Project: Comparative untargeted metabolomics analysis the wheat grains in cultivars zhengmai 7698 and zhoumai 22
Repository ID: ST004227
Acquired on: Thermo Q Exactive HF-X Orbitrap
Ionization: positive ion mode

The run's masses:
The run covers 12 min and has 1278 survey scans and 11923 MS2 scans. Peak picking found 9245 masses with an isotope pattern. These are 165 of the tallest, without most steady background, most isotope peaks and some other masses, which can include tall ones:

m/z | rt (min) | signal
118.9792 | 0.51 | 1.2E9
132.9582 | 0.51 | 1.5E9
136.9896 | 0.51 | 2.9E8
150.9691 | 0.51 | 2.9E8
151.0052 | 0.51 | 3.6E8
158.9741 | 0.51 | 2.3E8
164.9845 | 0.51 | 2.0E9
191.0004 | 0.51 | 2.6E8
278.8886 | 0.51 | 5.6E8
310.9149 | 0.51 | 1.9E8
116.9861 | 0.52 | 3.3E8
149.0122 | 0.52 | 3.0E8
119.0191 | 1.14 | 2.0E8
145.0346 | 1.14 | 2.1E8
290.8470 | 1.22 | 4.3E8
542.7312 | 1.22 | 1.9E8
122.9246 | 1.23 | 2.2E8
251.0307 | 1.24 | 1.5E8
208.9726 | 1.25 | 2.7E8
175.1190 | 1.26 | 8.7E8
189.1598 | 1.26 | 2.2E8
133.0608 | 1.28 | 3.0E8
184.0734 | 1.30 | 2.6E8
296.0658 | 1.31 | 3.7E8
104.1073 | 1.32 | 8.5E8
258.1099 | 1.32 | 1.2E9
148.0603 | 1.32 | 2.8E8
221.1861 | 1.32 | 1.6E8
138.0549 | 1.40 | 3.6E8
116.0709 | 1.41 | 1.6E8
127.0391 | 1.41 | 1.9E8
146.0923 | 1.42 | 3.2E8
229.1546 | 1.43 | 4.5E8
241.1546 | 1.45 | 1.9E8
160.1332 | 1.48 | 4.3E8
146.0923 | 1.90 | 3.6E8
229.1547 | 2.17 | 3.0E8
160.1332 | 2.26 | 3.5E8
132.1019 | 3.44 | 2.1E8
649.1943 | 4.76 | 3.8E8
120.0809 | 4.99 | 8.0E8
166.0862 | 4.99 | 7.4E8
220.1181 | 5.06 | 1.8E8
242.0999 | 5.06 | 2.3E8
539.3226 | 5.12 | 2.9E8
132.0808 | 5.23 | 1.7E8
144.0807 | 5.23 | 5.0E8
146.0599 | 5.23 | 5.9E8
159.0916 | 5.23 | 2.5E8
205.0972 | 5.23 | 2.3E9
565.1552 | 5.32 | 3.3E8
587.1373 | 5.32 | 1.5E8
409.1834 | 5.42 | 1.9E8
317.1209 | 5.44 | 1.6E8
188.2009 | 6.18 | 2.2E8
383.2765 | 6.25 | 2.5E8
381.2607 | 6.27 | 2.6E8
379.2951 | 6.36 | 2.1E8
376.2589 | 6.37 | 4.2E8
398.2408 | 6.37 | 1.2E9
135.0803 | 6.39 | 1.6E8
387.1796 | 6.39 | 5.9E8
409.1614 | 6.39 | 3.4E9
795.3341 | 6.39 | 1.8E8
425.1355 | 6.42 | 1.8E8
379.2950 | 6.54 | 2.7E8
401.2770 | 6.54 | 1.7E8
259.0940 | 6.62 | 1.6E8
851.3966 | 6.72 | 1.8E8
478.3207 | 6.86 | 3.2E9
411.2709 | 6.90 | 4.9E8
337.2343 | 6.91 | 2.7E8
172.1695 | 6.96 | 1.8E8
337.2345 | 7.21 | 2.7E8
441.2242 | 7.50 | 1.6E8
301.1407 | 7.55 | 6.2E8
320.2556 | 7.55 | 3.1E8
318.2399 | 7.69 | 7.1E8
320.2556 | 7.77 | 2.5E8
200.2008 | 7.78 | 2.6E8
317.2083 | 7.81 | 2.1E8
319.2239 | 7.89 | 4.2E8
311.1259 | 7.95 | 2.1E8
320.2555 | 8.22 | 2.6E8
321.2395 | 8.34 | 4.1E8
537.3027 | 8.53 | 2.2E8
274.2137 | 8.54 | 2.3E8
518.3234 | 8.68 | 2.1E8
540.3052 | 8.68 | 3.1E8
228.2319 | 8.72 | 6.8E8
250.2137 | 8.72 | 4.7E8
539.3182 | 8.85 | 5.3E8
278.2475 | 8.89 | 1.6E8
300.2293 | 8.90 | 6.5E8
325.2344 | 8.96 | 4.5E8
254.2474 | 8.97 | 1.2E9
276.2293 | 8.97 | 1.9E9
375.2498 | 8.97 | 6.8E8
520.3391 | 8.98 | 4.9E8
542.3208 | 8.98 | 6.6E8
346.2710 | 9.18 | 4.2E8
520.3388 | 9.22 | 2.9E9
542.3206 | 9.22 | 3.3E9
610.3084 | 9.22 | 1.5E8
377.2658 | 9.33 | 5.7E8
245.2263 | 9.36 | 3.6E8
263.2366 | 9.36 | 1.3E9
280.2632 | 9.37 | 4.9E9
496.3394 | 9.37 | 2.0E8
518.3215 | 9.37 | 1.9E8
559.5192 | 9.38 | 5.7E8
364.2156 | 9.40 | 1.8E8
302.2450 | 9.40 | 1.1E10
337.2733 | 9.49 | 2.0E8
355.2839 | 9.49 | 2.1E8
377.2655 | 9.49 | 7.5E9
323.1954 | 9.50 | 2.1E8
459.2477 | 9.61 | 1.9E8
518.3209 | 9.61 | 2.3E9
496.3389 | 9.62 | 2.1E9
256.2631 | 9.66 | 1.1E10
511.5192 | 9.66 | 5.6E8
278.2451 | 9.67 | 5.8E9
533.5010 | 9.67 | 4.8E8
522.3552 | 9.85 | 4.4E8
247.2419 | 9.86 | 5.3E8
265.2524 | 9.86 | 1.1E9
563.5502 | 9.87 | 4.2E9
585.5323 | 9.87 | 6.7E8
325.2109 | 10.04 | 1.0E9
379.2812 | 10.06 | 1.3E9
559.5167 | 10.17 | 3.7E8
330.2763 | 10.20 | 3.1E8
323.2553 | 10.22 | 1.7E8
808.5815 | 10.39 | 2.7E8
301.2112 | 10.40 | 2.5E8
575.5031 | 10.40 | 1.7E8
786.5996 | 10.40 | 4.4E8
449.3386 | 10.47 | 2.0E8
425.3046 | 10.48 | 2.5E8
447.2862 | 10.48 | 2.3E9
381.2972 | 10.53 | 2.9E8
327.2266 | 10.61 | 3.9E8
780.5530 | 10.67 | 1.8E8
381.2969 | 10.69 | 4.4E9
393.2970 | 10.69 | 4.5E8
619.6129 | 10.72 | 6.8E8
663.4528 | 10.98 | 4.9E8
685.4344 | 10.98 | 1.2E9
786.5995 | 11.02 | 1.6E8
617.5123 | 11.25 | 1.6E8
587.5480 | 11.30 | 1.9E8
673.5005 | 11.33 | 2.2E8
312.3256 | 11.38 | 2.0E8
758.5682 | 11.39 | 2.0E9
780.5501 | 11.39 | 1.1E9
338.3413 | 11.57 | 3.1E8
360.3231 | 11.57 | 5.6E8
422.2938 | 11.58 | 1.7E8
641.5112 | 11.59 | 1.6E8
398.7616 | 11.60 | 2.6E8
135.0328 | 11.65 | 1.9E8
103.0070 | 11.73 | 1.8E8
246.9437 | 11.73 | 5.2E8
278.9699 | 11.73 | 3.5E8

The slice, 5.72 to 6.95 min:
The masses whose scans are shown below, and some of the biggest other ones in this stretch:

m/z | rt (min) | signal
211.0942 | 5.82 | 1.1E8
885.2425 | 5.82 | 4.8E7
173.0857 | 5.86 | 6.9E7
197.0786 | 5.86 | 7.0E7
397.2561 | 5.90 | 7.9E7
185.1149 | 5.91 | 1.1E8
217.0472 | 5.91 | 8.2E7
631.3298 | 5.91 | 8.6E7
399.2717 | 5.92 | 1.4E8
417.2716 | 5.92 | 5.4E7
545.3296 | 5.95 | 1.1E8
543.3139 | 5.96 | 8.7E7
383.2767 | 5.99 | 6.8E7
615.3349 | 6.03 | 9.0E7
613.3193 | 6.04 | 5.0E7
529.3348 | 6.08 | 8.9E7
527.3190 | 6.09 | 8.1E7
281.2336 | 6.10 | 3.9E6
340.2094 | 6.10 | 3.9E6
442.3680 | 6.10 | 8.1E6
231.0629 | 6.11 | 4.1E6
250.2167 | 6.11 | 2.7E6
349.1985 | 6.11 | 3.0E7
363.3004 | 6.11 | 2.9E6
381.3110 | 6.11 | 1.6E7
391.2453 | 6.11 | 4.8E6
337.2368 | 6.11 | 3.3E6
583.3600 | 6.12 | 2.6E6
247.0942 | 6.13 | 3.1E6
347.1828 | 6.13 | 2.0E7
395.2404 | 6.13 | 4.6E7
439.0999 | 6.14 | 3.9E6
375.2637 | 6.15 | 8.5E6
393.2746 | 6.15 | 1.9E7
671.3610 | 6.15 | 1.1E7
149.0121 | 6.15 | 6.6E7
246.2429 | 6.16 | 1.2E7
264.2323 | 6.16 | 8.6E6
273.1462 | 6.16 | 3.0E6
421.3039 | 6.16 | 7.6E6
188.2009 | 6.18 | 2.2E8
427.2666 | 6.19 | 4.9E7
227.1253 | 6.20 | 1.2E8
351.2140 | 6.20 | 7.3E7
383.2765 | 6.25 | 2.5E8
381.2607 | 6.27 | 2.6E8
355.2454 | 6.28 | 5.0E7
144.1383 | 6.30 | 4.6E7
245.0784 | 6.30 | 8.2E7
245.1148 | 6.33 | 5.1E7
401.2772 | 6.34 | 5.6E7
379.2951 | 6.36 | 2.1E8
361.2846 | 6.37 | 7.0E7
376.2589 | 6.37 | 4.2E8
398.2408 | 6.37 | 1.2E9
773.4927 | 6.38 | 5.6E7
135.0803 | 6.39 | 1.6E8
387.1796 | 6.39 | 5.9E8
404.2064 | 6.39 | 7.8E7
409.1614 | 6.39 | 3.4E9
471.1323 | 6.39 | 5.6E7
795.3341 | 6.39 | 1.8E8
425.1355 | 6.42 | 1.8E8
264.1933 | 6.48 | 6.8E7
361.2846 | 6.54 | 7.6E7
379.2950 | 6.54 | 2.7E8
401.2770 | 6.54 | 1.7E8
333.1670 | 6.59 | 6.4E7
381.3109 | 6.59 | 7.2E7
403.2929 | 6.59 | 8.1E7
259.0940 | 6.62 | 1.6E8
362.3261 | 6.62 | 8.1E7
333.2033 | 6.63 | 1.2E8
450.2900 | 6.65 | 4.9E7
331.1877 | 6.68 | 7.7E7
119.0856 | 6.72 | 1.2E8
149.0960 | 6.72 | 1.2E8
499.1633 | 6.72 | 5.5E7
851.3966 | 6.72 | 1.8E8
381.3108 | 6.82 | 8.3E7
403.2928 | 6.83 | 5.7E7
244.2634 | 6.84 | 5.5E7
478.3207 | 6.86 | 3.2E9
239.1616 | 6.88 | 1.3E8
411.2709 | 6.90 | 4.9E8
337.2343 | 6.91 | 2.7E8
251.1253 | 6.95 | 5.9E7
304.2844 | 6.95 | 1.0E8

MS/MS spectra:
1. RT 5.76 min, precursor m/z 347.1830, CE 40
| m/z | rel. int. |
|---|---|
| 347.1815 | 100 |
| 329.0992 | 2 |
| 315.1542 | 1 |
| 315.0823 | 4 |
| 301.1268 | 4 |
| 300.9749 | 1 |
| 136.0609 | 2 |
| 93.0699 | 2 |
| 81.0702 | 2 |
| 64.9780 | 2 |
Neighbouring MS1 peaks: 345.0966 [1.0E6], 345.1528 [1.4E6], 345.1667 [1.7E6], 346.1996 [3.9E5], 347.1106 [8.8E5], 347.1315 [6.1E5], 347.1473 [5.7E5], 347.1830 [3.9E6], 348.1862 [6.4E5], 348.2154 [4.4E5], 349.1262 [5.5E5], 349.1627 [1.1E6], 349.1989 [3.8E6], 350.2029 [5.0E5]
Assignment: By mass alone: 93.0699 C7H9+, 81.0702 C6H9+.

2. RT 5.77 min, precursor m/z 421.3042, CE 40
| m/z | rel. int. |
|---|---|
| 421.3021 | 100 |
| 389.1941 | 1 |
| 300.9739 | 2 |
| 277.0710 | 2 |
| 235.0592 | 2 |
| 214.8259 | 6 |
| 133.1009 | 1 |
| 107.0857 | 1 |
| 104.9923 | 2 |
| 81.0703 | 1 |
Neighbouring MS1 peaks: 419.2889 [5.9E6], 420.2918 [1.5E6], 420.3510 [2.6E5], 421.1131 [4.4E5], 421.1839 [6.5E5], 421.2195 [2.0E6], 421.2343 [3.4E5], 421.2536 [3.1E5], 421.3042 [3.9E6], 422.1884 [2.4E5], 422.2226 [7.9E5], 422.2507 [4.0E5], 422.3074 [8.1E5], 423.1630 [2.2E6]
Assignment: By mass alone: 133.1009 C10H13+, 107.0857 C8H11+, 81.0703 C6H9+.

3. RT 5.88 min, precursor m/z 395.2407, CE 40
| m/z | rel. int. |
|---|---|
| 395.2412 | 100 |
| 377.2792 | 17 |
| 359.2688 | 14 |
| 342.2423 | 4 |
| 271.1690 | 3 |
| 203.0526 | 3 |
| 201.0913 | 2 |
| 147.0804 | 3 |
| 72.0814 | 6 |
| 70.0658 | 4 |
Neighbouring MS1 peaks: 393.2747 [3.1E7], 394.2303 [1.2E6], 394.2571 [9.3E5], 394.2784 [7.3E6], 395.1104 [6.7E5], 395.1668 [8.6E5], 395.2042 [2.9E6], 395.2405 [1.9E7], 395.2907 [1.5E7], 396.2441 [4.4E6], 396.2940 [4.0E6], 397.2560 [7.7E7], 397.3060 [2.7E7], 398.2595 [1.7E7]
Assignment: By mass alone: 72.0814 C4H10N+, 70.0658 C4H8N+. Often a marker: 70.0658 (proline immonium); isomers are possible. The spectrum may be mixed.

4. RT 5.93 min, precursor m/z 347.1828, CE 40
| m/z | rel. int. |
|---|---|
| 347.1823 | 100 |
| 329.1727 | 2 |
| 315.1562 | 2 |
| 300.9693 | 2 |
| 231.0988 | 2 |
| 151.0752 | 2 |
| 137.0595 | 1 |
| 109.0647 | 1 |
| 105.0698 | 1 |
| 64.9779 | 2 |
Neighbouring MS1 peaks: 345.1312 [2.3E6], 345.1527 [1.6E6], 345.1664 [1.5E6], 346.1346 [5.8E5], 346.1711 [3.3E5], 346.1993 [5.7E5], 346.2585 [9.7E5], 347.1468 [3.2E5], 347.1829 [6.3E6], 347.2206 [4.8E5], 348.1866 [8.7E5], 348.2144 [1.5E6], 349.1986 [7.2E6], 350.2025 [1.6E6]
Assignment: Neutral losses: H2O to 329.1727. By mass alone: 105.0698 C8H9+.

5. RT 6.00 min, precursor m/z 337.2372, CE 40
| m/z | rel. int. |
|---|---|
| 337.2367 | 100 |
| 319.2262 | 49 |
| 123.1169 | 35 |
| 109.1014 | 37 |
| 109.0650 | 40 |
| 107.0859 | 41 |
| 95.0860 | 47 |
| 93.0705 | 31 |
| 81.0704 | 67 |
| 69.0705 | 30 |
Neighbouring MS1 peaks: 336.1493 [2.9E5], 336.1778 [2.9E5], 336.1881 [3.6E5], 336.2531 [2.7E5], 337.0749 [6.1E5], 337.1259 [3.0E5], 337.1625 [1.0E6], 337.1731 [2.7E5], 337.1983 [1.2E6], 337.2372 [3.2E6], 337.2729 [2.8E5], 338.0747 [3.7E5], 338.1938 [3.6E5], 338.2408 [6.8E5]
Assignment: The ion is C20H33O4+. This scan alone may not settle the call. Estimated probability 0.98. The spectrum may be mixed.
Assigned peaks: m/z 69.0705 C5H9+; m/z 81.0704 C6H9+; m/z 93.0705 C7H9+; m/z 95.0860 C7H11+; m/z 107.0859 C8H11+; m/z 109.0650 C7H9O+; m/z 109.1014 C8H13+; m/z 123.1169 C9H15+; m/z 319.2262 C20H31O3+ (loss of H2O); m/z 337.2367 C20H33O4+ precursor

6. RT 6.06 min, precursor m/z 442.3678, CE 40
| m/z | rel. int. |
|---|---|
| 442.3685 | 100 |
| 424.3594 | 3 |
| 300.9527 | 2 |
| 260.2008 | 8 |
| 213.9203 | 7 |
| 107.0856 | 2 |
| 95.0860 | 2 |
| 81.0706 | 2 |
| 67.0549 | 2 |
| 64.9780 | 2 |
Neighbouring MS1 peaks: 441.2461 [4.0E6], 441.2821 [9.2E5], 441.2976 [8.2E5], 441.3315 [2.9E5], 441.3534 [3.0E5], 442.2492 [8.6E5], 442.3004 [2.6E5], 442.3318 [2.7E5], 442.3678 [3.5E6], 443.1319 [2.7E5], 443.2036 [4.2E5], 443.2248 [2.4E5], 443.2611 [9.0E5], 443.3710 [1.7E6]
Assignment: The ion is C29H48NO2+. Estimated probability 0.96.
Assigned peaks: m/z 67.0549 C5H7+; m/z 81.0706 C6H9+; m/z 95.0860 C7H11+; m/z 107.0856 C8H11+; m/z 260.2008 C17H26NO+; m/z 424.3594 C29H46NO+ (loss of H2O); m/z 442.3685 C29H48NO2+ precursor

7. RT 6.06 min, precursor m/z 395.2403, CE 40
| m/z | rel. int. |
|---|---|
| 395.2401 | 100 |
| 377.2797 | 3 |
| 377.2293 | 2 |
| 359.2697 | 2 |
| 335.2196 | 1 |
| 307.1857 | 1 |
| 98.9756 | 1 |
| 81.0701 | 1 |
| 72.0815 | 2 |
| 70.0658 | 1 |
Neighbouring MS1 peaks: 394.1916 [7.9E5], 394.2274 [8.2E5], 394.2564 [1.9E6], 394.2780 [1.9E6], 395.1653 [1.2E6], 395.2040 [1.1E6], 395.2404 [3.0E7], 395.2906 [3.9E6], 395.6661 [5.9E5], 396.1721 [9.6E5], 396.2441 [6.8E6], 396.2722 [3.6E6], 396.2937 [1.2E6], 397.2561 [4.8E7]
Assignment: Neutral losses: C2H4O2 to 335.2196. By mass alone: 81.0701 C6H9+, 72.0815 C4H10N+, 70.0658 C4H8N+. Often a marker: 70.0658 (proline immonium); isomers are possible.

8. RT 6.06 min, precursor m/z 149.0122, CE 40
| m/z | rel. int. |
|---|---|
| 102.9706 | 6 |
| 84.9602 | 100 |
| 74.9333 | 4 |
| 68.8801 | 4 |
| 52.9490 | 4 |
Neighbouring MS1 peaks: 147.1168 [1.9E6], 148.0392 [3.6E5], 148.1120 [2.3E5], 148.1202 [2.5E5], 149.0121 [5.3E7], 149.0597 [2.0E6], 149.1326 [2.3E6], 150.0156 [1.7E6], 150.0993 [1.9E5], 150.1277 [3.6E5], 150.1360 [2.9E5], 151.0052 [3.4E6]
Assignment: Reads as inorganic or metal-containing ion. Estimated probability 0.65.

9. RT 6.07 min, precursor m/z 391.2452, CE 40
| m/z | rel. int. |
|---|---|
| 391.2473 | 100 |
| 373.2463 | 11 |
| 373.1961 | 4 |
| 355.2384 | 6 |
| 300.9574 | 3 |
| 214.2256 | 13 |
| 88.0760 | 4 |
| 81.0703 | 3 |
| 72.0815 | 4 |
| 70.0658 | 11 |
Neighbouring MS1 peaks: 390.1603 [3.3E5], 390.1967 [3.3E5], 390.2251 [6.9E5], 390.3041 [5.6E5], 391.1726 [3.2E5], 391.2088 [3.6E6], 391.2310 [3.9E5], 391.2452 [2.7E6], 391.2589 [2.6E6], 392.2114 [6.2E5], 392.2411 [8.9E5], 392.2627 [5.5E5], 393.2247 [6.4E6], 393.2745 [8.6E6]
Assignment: By mass alone: 88.0760 C4H10NO+, 81.0703 C6H9+, 72.0815 C4H10N+, 70.0658 C4H8N+. Often a marker: 70.0658 (proline immonium); isomers are possible. The spectrum may be mixed.

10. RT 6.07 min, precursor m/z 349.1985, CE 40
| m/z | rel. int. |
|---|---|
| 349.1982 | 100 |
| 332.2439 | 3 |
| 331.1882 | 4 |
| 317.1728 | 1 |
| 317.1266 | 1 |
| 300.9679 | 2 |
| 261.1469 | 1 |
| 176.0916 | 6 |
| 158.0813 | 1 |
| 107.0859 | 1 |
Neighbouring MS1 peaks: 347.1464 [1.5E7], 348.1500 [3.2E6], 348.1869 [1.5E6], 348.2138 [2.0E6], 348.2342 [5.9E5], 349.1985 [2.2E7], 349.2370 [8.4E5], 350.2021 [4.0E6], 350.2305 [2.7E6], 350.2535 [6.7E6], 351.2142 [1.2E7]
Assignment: Tentative composition C18H30NaO5+. This scan alone may not settle the call.

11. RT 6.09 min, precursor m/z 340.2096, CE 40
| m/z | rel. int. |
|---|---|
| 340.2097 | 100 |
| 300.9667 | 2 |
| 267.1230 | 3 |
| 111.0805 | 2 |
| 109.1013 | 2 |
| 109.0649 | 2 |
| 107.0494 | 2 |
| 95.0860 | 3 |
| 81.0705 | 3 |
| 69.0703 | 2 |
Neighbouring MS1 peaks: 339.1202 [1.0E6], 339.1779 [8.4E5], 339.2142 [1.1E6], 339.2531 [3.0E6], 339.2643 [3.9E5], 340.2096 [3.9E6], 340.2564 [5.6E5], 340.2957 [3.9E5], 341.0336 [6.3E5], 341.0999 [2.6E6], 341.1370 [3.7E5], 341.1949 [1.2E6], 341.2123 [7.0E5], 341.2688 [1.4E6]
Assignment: By mass alone: 109.1013 C8H13+, 107.0494 C7H7O+, 95.0860 C7H11+, 81.0705 C6H9+, 69.0703 C5H9+.

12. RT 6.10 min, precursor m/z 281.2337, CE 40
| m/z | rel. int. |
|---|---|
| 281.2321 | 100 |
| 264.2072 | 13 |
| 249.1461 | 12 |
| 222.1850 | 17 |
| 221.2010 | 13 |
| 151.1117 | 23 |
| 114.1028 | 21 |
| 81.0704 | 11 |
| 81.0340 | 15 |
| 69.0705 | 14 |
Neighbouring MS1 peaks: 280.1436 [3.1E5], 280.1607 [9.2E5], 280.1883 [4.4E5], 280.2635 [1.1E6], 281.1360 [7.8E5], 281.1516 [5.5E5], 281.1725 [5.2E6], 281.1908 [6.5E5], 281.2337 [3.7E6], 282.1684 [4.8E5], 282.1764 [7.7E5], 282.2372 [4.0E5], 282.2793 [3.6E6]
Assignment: Neutral losses: NH3 to 264.2072. Ranked ion formulas (unconfirmed): C15H29N4O+, score 0.95. The first would be C15H28N4O as [M+H]+. Under C15H29N4O+: fragments: 264.2072 C15H26N3O+, 222.1850 C14H24NO+, 221.2010 C14H25N2+, 151.1117 C10H15O+, 114.1028 C5H12N3+, 81.0704 C6H9+, 81.0340 C5H5O+, 69.0705 C5H9+. The spectrum may be mixed.

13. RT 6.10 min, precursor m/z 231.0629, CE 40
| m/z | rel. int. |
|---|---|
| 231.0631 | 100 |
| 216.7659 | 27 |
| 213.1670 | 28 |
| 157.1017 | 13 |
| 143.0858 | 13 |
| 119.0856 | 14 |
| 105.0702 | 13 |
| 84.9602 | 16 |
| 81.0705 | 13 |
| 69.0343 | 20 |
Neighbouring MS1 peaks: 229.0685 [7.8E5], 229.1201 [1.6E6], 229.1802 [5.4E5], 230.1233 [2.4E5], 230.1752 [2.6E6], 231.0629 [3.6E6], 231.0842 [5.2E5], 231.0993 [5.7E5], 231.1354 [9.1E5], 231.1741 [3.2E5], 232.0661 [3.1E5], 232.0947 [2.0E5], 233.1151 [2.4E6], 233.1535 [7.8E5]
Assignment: The ion is C11H12NaO4+. Another ion of the same compound would help confirm this.

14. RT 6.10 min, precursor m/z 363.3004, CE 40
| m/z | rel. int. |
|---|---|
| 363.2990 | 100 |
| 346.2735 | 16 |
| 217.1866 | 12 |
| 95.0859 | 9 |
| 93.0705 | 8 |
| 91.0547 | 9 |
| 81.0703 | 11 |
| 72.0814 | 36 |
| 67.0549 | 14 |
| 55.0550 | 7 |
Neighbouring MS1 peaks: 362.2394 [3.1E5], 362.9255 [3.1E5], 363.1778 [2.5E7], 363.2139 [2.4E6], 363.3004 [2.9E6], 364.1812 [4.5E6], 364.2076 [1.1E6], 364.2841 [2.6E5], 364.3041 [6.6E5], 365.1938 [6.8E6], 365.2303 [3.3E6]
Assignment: Tentative composition C22H39N2O2+. Estimated probability 0.76. The spectrum may be mixed.
Assigned peaks: m/z 55.0550 C4H7+; m/z 67.0549 C5H7+; m/z 72.0814 C4H10N+; m/z 81.0703 C6H9+; m/z 91.0547 C7H7+; m/z 93.0705 C7H9+; m/z 95.0859 C7H11+; m/z 346.2735 C22H36NO2+ (loss of NH3); m/z 363.2990 C22H39N2O2+ precursor

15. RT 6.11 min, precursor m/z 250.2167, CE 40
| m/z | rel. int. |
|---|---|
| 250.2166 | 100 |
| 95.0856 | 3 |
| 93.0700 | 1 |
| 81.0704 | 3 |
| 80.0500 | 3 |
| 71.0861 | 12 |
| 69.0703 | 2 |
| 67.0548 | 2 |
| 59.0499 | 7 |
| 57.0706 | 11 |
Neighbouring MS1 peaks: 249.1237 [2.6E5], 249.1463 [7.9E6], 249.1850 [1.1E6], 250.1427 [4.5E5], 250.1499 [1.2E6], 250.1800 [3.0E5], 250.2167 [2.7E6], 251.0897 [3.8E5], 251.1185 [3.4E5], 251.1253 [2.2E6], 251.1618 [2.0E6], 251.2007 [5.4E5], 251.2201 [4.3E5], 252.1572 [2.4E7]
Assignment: Tentative composition C16H28NO+. Estimated probability 0.83.
Assigned peaks: m/z 57.0706 C4H9+; m/z 59.0499 C3H7O+; m/z 67.0548 C5H7+; m/z 69.0703 C5H9+; m/z 71.0861 C5H11+; m/z 80.0500 C5H6N+; m/z 81.0704 C6H9+; m/z 93.0700 C7H9+; m/z 95.0856 C7H11+; m/z 250.2166 C16H28NO+ precursor

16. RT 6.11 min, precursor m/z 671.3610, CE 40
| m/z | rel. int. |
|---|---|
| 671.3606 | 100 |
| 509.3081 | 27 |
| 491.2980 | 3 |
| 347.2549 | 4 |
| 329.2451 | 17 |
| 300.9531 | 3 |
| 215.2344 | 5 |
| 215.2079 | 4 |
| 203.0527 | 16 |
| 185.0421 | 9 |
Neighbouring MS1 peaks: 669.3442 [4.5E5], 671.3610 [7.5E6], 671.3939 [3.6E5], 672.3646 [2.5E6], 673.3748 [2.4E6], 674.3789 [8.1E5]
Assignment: Ion C32H56NaO13+, likely [M+Na]+ of C32H56O13; structure open. Estimated probability 0.94.
Assigned peaks: m/z 185.0421 C6H10NaO5+; m/z 203.0527 C6H12NaO6+; m/z 329.2451 C20H34NaO2+; m/z 347.2549 C20H36NaO3+; m/z 491.2980 C26H44NaO7+; m/z 509.3081 C26H46NaO8+; m/z 671.3606 C32H56NaO13+ precursor

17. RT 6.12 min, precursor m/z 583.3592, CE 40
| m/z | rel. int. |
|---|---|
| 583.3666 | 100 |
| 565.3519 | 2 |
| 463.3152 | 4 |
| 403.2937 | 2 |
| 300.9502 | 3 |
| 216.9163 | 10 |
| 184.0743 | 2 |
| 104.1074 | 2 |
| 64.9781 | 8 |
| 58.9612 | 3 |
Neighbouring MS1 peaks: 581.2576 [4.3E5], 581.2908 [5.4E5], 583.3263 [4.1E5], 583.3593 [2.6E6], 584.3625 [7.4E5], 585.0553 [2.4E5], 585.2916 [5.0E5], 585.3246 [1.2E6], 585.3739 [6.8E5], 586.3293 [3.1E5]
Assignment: Neutral losses: H2O to 565.3519. By mass alone: 104.1074 C5H14NO+. Often a marker: 104.1074 (choline); isomers are possible.

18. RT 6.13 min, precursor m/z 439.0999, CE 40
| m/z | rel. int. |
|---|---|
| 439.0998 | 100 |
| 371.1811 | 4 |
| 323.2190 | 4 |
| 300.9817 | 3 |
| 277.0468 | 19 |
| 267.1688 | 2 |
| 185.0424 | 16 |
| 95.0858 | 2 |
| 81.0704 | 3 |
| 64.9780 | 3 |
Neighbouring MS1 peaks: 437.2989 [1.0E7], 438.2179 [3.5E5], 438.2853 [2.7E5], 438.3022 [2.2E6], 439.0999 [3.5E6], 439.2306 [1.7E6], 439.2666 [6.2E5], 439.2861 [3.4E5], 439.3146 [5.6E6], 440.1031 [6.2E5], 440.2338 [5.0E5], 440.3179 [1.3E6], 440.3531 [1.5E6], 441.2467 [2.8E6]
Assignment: Ion C21H20NaO9+, likely [M+Na]+ of C21H20O9; structure open. Estimated probability 0.96.
Assigned peaks: m/z 81.0704 C6H9+; m/z 95.0858 C7H11+; m/z 185.0424 C6H10NaO5+; m/z 277.0468 C15H10NaO4+; m/z 439.0998 C21H20NaO9+ precursor

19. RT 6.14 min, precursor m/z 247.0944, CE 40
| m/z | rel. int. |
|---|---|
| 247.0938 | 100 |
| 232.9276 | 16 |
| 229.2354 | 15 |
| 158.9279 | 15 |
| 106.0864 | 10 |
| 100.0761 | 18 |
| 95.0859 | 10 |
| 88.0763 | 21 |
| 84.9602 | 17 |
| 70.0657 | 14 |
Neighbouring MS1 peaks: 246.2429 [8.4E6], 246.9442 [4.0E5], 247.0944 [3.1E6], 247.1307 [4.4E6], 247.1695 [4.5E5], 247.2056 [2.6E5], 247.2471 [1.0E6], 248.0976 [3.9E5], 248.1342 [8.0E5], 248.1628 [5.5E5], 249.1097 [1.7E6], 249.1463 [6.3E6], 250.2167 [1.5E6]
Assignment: By mass alone: 106.0864 C4H12NO2+, 100.0761 C5H10NO+, 95.0859 C7H11+, 88.0763 C4H10NO+, 70.0657 C4H8N+. Often a marker: 70.0657 (proline immonium); isomers are possible. The spectrum may be mixed.

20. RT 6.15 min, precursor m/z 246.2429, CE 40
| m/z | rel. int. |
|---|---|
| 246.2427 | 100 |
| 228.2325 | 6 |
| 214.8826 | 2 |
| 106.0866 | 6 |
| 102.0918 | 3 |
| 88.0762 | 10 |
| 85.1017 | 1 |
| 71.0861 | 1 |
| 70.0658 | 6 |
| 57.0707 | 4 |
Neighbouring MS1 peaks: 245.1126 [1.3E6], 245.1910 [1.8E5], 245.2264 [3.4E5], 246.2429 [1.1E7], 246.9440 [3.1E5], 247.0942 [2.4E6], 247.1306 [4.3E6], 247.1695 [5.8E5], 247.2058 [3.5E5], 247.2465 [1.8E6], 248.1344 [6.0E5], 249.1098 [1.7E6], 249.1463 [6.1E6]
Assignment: The ion is C14H32NO2+. Estimated probability 1.00.
Assigned peaks: m/z 57.0707 C4H9+; m/z 71.0861 C5H11+; m/z 85.1017 C6H13+; m/z 228.2325 C14H30NO+ (loss of H2O); m/z 246.2427 C14H32NO2+ precursor

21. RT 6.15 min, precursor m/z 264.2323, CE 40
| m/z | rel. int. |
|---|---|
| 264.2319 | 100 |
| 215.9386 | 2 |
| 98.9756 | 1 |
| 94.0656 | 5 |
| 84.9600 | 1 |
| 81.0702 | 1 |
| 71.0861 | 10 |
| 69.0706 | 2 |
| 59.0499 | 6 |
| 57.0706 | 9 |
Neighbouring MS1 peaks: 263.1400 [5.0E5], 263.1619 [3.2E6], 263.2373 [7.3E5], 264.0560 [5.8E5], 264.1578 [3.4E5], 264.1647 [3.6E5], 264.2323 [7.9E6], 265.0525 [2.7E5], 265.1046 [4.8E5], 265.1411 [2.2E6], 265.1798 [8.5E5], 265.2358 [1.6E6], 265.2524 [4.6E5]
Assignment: The ion is C17H30NO+. Estimated probability 0.95.
Assigned peaks: m/z 57.0706 C4H9+; m/z 59.0499 C3H7O+; m/z 69.0706 C5H9+; m/z 71.0861 C5H11+; m/z 81.0702 C6H9+; m/z 94.0656 C6H8N+; m/z 264.2319 C17H30NO+ precursor

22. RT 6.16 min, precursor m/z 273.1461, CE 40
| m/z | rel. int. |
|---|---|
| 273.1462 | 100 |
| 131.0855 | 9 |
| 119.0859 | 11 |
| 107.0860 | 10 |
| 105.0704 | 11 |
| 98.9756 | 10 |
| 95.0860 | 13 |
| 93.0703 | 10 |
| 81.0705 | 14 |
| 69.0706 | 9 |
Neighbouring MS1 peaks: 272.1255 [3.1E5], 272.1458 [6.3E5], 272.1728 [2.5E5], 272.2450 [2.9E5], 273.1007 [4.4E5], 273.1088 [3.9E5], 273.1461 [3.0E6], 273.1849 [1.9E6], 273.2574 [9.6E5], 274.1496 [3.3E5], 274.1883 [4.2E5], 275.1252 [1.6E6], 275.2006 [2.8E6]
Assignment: Ion C15H22NaO3+, likely [M+Na]+ of C15H22O3; structure open. Estimated probability 0.90. The spectrum may be mixed.
Assigned peaks: m/z 69.0706 C5H9+; m/z 81.0705 C6H9+; m/z 93.0703 C7H9+; m/z 95.0860 C7H11+; m/z 105.0704 C8H9+; m/z 107.0860 C8H11+; m/z 119.0859 C9H11+; m/z 131.0855 C10H11+; m/z 273.1462 C15H22NaO3+ precursor

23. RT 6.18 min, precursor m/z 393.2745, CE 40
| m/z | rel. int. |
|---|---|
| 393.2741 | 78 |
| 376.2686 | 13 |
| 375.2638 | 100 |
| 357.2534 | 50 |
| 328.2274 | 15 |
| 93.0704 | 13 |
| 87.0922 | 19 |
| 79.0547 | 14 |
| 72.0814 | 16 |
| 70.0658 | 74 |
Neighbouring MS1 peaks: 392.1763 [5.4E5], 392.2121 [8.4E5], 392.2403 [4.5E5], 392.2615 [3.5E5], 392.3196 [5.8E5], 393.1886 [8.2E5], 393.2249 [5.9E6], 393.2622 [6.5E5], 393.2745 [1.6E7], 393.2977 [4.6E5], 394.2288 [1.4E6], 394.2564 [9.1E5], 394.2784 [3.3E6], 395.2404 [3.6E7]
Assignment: The ion is C22H37N2O4+. Estimated probability 0.99.
Assigned peaks: m/z 70.0658 C4H8N+; m/z 72.0814 C4H10N+; m/z 79.0547 C6H7+; m/z 87.0922 C4H11N2+; m/z 93.0704 C7H9+; m/z 328.2274 C21H30NO2+; m/z 357.2534 C22H33N2O2+ (loss of 2 H2O); m/z 375.2638 C22H35N2O3+ (loss of H2O); m/z 393.2741 C22H37N2O4+ precursor

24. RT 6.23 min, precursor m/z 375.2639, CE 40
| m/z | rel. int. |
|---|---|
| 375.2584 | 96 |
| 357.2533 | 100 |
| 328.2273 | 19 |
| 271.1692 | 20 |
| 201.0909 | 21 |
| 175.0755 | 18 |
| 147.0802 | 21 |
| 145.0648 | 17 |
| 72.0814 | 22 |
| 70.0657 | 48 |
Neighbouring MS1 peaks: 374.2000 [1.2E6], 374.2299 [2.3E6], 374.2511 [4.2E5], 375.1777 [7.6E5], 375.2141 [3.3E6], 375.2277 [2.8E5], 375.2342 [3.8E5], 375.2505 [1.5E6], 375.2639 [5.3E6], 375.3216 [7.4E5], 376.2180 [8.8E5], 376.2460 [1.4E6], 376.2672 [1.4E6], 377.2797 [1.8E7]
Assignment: Neutral losses: H2O to 357.2533. Ranked ion formulas (unconfirmed): C22H35N2O3+, score 0.97. The first would be C22H34N2O3 as [M+H]+. Under C22H35N2O3+: assigned product ions: 357.2533 C22H33N2O2+, 328.2273 C21H30NO2+, 271.1692 C18H23O2+, 201.0909 C13H13O2+, 175.0755 C11H11O2+, 147.0802 C10H11O+, 145.0648 C10H9O+, 72.0814 C4H10N+, 70.0657 C4H8N+. The spectrum may be mixed.

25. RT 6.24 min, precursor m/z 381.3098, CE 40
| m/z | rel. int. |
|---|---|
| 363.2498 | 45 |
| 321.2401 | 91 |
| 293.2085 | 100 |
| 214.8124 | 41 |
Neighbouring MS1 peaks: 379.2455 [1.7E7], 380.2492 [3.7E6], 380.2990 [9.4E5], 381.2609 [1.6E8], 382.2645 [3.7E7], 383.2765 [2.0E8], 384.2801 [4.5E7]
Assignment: The ion is C22H41N2O3+. This scan alone may not settle the call. The spectrum may be mixed.

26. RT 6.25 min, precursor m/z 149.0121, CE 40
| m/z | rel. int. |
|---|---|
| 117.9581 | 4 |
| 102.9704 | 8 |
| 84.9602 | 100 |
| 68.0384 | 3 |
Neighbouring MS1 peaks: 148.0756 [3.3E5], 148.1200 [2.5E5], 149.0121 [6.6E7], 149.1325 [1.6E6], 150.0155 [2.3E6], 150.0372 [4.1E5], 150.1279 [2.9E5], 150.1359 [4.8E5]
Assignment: Reads as inorganic or metal-containing ion. Estimated probability 0.65.

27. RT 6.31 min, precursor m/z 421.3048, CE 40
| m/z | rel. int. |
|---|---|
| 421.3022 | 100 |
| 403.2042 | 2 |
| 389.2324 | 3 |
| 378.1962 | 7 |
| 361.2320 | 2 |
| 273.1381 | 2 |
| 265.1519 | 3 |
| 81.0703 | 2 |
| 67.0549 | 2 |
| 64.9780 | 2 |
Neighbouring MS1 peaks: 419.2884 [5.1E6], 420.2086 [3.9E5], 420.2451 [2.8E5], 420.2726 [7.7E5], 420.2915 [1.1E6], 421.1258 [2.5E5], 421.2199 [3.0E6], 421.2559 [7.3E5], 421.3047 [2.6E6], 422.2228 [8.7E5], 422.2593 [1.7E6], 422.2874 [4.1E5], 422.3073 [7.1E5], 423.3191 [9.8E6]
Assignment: By mass alone: 81.0703 C6H9+, 67.0549 C5H7+. The spectrum may be mixed.

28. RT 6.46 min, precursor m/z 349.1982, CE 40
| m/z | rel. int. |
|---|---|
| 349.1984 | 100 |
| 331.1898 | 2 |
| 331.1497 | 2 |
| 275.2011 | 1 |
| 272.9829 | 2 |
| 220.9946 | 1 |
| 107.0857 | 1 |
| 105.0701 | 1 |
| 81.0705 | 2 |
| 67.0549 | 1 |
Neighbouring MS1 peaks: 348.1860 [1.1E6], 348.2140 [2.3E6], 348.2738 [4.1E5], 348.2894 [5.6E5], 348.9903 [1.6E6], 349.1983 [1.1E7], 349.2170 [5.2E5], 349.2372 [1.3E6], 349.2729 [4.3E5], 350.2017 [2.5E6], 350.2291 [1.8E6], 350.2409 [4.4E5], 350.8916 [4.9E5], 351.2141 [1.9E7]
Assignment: Tentative composition C18H30NaO5+. Estimated probability 0.51.
Assigned peaks: m/z 67.0549 C5H7+; m/z 81.0705 C6H9+; m/z 105.0701 C8H9+; m/z 107.0857 C8H11+; m/z 275.2011 C18H27O2+; m/z 331.1898 C18H28NaO4+ (loss of H2O); m/z 349.1984 C18H30NaO5+ precursor

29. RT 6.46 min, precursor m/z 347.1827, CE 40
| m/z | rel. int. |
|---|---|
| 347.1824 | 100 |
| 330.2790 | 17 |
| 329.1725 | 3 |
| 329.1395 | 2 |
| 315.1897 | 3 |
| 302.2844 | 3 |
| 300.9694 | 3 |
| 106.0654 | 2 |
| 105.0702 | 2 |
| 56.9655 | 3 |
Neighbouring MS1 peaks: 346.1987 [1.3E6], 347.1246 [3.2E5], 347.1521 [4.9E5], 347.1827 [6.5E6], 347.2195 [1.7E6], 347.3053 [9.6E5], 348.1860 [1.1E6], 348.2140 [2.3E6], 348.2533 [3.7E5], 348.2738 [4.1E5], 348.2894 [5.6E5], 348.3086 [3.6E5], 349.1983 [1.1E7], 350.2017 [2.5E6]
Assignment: Tentative composition C18H28NaO5+. Another ion of the same compound would help confirm this.

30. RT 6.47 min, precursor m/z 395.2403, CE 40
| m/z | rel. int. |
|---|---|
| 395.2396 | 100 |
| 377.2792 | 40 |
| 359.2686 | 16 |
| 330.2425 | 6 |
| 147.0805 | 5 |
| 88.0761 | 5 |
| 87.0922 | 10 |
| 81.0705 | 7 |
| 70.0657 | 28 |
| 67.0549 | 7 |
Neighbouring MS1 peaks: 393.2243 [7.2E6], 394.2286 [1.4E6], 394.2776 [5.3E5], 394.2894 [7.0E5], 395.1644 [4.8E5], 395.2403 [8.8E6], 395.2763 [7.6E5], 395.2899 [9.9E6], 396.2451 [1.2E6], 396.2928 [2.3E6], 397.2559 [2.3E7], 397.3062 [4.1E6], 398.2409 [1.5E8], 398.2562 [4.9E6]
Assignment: By mass alone: 88.0761 C4H10NO+, 87.0922 C4H11N2+, 81.0705 C6H9+, 70.0657 C4H8N+, 67.0549 C5H7+. Often a marker: 70.0657 (proline immonium); isomers are possible. The spectrum may be mixed.

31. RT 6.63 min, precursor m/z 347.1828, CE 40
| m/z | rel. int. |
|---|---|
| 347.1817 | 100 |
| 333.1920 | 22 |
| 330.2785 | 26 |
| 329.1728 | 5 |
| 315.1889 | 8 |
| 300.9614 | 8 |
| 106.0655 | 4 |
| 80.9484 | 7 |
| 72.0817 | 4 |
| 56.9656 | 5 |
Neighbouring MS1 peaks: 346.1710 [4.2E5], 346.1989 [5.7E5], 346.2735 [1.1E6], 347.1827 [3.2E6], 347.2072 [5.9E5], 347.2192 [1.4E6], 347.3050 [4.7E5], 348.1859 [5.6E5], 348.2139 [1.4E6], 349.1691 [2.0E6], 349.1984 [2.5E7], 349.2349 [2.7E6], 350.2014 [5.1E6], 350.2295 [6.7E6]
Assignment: Neutral losses: H2O to 329.1728. By mass alone: 106.0655 C7H8N+, 72.0817 C4H10N+.

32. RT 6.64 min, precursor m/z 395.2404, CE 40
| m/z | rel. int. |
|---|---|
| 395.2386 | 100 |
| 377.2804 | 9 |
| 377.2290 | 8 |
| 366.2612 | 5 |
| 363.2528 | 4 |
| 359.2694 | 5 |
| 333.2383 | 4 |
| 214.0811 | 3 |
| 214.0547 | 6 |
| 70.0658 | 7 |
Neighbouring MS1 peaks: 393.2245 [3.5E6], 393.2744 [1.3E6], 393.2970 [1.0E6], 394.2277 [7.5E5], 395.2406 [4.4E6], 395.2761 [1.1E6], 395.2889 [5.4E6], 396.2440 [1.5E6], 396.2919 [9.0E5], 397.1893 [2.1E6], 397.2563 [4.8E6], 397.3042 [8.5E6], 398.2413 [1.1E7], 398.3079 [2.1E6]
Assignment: By mass alone: 70.0658 C4H8N+. Often a marker: 70.0658 (proline immonium); isomers are possible. The spectrum may be mixed.

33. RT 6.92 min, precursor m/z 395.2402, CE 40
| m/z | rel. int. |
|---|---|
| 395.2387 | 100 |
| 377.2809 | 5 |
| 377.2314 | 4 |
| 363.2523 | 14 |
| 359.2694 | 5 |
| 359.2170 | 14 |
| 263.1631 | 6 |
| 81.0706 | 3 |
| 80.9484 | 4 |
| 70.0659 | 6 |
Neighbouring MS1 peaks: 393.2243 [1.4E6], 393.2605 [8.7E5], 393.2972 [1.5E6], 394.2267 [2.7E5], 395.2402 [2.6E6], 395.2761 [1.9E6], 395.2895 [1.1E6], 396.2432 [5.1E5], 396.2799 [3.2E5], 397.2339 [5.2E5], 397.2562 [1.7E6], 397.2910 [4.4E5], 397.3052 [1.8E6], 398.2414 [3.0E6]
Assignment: By mass alone: 81.0706 C6H9+, 70.0659 C4H8N+. Often a marker: 70.0659 (proline immonium); isomers are possible. The spectrum may be mixed.

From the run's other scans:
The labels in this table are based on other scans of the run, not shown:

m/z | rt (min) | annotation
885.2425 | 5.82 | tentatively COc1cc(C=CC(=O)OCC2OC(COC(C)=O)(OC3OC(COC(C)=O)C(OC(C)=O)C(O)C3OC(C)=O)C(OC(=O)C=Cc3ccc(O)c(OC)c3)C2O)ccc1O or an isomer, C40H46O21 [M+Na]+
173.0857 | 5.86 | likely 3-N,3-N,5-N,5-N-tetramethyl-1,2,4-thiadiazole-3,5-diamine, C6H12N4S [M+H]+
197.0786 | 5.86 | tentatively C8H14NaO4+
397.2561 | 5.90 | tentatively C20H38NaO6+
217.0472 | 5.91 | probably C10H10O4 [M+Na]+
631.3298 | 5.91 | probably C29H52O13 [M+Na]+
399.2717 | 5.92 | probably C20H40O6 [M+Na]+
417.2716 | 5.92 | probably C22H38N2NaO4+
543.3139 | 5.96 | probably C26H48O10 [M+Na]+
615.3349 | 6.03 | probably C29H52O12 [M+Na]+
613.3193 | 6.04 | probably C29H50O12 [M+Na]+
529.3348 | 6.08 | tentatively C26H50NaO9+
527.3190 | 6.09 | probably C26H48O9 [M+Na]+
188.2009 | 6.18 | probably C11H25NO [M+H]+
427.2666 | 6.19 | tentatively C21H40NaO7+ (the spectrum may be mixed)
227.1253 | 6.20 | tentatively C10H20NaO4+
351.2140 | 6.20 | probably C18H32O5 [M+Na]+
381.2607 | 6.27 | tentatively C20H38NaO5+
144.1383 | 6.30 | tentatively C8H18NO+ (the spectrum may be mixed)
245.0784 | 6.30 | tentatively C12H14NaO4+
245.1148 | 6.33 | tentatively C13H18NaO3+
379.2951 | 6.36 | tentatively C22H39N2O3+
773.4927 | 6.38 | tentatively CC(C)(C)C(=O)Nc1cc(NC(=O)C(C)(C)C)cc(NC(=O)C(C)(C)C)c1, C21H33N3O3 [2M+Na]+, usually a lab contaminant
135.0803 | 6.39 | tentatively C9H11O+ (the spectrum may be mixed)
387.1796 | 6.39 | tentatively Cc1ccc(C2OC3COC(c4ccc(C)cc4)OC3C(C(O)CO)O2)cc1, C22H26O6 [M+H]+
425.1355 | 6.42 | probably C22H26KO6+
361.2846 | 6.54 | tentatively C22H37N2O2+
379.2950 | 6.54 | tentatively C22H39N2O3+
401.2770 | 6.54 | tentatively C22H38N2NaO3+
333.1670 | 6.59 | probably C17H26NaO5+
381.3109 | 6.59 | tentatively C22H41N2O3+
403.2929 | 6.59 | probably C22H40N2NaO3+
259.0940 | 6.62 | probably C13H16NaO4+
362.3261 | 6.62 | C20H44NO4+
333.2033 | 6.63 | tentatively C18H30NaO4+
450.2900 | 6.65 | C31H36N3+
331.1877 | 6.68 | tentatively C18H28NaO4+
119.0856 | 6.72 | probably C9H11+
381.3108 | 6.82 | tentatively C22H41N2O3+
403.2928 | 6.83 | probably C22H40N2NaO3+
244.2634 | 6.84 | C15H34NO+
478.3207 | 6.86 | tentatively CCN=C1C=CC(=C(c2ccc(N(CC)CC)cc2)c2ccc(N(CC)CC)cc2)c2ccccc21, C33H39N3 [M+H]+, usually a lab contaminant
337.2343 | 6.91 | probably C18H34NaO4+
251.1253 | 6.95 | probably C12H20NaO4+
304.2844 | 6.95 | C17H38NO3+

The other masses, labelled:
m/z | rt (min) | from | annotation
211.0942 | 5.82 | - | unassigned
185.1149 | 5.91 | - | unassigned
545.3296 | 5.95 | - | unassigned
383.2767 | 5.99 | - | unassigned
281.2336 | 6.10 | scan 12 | unassigned
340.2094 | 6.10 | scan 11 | unassigned
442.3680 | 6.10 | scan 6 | C29H48NO2+
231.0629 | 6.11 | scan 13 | probably C11H12NaO4+
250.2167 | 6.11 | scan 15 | tentatively C16H28NO+
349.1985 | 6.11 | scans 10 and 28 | tentatively C18H30NaO5+
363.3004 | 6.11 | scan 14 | tentatively C22H39N2O2+ (the spectrum may be mixed)
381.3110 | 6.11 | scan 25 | probably C22H41N2O3+ (the spectrum may be mixed)
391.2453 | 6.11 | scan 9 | unassigned
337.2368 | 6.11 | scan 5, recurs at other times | probably C20H33O4+ (the spectrum may be mixed) (perhaps background, or a peak's tail)
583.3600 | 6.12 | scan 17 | unassigned
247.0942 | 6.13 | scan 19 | unassigned
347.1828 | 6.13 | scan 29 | tentatively C18H28NaO5+
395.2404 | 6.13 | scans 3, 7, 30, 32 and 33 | unassigned
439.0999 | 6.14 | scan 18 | probably C21H20O9 [M+Na]+
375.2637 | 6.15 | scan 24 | unassigned
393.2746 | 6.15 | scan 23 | C22H37N2O4+
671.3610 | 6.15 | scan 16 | probably C32H56O13 [M+Na]+
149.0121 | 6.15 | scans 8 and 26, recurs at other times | probably an inorganic or metal-containing ion (perhaps background, or a peak's tail)
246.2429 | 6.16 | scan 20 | C14H32NO2+
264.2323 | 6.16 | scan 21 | C17H30NO+
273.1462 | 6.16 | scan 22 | probably C15H22O3 [M+Na]+ (the spectrum may be mixed)
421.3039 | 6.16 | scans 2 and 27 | unassigned
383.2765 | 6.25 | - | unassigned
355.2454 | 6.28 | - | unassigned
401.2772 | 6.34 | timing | probably [M+Na]+ of the molecule that gives 379.2951 (tentatively C22H38N2O3)
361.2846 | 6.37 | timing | probably [M+H-H2O]+ of the molecule that gives 379.2951 (tentatively C22H38N2O3)
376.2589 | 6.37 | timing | probably [M+H]+ of the molecule that gives 773.4927 (C21H33N3O3), usually a lab contaminant
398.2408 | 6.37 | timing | probably [M+Na]+ of the molecule that gives 773.4927 (C21H33N3O3), usually a lab contaminant
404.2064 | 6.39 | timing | probably [M+NH4]+ of the molecule that gives 387.1796 (C22H26O6)
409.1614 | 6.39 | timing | probably [M+Na]+ of the molecule that gives 387.1796 (C22H26O6)
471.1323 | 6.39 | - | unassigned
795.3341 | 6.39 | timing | probably [2M+Na]+ of the molecule that gives 387.1796 (C22H26O6)
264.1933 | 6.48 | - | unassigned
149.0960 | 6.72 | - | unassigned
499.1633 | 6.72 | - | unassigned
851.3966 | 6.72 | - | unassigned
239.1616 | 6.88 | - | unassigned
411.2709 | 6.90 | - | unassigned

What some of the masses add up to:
- At 6.36 min, 3 masses probably come from one molecule, C22H38N2O3: 379.2951 [M+H]+, 401.2772 [M+Na]+ and 361.2846 [M+H-H2O]+.
- At 6.38 min, 3 masses probably come from one molecule, tentatively CC(C)(C)C(=O)Nc1cc(NC(=O)C(C)(C)C)cc(NC(=O)C(C)(C)C)c1 (C21H33N3O3), usually a lab contaminant: 773.4927 [2M+Na]+, 376.2589 [M+H]+ and 398.2408 [M+Na]+.
- At 6.39 min, 4 masses probably come from one molecule, tentatively Cc1ccc(C2OC3COC(c4ccc(C)cc4)OC3C(C(O)CO)O2)cc1 (C22H26O6): 387.1796 [M+H]+, 409.1614 [M+Na]+, 404.2064 [M+NH4]+ and 795.3341 [2M+Na]+.